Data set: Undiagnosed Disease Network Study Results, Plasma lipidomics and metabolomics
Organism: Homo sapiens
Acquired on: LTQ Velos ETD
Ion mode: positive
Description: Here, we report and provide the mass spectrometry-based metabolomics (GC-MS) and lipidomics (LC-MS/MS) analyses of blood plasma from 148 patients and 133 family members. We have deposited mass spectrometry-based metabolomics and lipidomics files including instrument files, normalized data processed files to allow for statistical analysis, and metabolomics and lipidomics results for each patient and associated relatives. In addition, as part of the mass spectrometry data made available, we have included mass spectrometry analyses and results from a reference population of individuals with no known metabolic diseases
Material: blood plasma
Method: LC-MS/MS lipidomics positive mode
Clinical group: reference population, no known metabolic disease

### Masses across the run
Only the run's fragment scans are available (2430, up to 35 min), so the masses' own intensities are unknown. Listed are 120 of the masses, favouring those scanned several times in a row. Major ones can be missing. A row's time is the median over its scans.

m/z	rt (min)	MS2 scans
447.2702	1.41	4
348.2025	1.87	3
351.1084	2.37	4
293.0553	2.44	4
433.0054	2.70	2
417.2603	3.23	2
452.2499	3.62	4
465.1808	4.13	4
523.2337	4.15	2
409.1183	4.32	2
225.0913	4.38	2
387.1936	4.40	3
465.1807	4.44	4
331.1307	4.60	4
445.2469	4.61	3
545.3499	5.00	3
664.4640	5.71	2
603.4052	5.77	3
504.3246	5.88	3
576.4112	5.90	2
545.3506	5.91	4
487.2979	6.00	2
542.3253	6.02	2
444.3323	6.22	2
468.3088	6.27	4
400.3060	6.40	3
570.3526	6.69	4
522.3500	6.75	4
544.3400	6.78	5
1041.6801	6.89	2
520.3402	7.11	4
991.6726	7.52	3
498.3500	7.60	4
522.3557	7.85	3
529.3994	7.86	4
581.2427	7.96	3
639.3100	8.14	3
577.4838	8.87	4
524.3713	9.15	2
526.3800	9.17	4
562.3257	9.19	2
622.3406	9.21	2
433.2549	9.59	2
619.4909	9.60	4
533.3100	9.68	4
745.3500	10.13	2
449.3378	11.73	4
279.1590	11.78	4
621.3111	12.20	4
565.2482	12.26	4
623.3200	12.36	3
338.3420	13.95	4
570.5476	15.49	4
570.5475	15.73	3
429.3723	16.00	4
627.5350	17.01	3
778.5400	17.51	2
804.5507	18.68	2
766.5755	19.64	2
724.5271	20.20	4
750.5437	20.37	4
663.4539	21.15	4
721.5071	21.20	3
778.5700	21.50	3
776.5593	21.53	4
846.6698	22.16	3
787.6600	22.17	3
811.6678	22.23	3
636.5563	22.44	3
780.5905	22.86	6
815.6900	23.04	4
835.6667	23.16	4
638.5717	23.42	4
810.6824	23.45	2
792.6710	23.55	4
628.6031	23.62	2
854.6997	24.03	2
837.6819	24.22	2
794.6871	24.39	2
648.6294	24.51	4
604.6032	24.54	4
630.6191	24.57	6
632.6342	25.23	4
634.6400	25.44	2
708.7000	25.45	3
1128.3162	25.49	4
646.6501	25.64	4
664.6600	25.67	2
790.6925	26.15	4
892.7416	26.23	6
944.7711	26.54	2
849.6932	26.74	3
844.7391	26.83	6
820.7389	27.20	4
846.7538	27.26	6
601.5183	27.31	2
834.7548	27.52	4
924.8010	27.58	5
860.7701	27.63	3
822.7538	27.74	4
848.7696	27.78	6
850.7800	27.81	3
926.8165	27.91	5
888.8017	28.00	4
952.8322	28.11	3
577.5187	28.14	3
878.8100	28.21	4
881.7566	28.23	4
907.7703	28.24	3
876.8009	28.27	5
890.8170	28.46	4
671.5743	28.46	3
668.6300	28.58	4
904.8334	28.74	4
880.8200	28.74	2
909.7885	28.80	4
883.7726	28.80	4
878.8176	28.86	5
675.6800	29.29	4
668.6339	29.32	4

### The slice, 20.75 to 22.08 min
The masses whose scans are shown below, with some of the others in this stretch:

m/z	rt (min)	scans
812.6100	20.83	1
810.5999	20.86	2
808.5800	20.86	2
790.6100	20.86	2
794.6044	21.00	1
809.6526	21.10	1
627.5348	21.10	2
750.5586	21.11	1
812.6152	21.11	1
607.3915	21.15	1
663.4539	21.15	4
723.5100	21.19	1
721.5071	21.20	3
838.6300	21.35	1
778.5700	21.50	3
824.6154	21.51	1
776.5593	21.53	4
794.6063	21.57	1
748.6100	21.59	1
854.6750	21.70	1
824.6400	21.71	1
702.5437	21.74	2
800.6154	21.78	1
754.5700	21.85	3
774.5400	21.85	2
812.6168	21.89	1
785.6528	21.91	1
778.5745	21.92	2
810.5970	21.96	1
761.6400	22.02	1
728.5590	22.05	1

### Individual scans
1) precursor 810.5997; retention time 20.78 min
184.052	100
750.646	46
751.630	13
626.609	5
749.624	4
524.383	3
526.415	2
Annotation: Probably PC 38:4, C46H84NO8P, as [M+H]+.
Peaks:
626.609 C39H80NO4+

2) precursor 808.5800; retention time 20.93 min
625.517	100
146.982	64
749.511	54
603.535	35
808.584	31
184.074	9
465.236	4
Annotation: Ion formula probably C44H84NNaO8P+.
Peaks:
146.982 C2H5NaO4P+
749.511 C41H75NaO8P+ loss of C3H9N
808.584 precursor

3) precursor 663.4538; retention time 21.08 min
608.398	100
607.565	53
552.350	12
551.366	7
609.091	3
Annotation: [M+H]+ of C42H63O4P, probably Tris(2,4-di-tert-butylphenyl)phosphate, CC(C)(C)c1ccc(OP(=O)(Oc2ccc(C(C)(C)C)cc2C(C)(C)C)Oc2ccc(C(C)(C)C)cc2C(C)(C)C)c(C(C)(C)C)c1. A better scan would help confirm this.
Peaks:
551.366 C35H52O3P+
608.398 C38H57O4P+•
Chance of each structure for C42H63O4P [M+H]+:
Tris(2,4-di-tert-butylphenyl)phosphate, CC(C)(C)c1ccc(OP(=O)(Oc2ccc(C(C)(C)C)cc2C(C)(C)C)Oc2ccc(C(C)(C)C)cc2C(C)(C)C)c(C(C)(C)C)c1: 77%
not listed: 23%

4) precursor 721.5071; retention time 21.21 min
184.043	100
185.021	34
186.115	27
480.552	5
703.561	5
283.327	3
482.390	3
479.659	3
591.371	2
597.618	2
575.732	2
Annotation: Ion formula probably C38H73O12+. A better scan would help confirm this.

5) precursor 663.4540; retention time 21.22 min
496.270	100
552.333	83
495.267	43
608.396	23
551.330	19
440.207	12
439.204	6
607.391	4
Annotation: [M+H]+ of C42H63O4P, probably Tris(2,4-di-tert-butylphenyl)phosphate, CC(C)(C)c1ccc(OP(=O)(Oc2ccc(C(C)(C)C)cc2C(C)(C)C)Oc2ccc(C(C)(C)C)cc2C(C)(C)C)c(C(C)(C)C)c1.

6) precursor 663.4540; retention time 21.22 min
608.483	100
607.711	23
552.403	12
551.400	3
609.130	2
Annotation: The ion is C42H64O4P+. A better scan would help confirm this.

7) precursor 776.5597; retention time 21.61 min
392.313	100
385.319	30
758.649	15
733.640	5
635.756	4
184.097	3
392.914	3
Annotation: The ion is C45H79NO7P+. A better scan would help confirm this.

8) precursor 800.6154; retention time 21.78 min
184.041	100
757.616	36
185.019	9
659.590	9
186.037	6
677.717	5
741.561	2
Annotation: Ion formula probably C45H87NO8P+. A better scan would help confirm this.

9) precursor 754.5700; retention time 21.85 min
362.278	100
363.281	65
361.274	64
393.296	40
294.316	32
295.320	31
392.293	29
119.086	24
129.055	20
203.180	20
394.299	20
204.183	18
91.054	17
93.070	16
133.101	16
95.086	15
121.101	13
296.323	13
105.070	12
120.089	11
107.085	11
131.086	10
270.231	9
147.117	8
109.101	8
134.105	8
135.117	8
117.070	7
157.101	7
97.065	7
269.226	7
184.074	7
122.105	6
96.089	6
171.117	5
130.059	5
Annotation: Fragments with one fitting formula: 171.117 C13H15+, 157.101 C12H13+, 147.117 C11H15+, 135.117 C10H15+, 133.101 C10H13+, 131.086 C10H11+, 129.055 C6H9O3+, 121.101 C9H13+, 119.086 C9H11+, 117.070 C9H9+, 109.101 C8H13+, 107.085 C8H11+, 105.070 C8H9+, 95.086 C7H11+, 93.070 C7H9+, 91.054 C7H7+. Commonly read as 91.054 (benzyl or tropylium), though other structures fit.

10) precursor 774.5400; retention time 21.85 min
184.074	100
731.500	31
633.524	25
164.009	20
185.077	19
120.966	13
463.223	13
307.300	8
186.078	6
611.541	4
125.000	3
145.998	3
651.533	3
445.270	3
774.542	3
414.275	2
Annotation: Ion formula probably C43H78NNaO7P+. A better scan would help confirm this.
Peaks:
164.009 C2H8NNaO4P+
307.300 C21H39O+
463.223 C23H37NaO6P+
611.541 C41H71O3+
731.500 C41H73NaO7P+ loss of C2H5N
774.542 precursor

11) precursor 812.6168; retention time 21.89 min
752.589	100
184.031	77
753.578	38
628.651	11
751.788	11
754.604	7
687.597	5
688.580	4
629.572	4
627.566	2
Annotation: Ion formula probably C46H87NO8P+.

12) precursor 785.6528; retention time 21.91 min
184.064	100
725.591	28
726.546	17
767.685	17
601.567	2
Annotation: Probably SM 40:2;O2, C45H89N2O6P, as [M+H]+.
Peaks:
184.064 C11H8N2O+•

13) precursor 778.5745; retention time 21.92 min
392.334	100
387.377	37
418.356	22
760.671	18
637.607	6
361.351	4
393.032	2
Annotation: Ion formula probably C45H81NO7P+.

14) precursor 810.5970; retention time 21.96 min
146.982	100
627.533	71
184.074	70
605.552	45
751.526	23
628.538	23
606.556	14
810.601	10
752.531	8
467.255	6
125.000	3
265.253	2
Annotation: The ion is C44H86NNaO8P+. A better scan would help confirm this.
Peaks:
146.982 C2H5NaO4P+
467.255 C23H41NaO6P+
605.552 C39H73O4+
751.526 C41H77NaO8P+ loss of C3H9N
810.601 precursor

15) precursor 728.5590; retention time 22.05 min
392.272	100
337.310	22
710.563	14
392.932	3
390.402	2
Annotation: Ion formula probably C41H79NO7P+.
Peaks:
337.310 C22H41O2+

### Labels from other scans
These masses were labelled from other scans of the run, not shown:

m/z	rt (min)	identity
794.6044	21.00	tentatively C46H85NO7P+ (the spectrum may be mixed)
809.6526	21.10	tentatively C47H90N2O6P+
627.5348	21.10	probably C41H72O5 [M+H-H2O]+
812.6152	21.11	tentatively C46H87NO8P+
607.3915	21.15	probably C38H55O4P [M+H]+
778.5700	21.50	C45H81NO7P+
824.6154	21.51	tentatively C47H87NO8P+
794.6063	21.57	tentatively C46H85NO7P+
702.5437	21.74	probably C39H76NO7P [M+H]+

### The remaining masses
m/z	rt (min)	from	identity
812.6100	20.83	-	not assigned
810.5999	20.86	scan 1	likely PC 38:4, C46H84NO8P [M+H]+
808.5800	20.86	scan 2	tentatively C44H84NNaO8P+
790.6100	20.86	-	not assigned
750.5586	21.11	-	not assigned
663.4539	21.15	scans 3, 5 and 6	likely Tris(2,4-di-tert-butylphenyl)phosphate, C42H63O4P [M+H]+, usually a lab contaminant
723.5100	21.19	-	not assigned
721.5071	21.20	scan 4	tentatively C38H73O12+
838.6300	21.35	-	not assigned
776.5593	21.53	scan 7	probably C45H79NO7P+
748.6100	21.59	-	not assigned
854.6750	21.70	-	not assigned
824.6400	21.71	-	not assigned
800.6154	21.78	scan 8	tentatively C45H87NO8P+
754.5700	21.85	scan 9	not assigned
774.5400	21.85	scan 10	tentatively C43H78NNaO7P+
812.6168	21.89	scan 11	tentatively C46H87NO8P+
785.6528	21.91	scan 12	likely SM 40:2;O2, C45H89N2O6P [M+H]+
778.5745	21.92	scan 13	tentatively C45H81NO7P+
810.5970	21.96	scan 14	probably C44H86NNaO8P+
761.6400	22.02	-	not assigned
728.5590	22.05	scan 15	tentatively C41H79NO7P+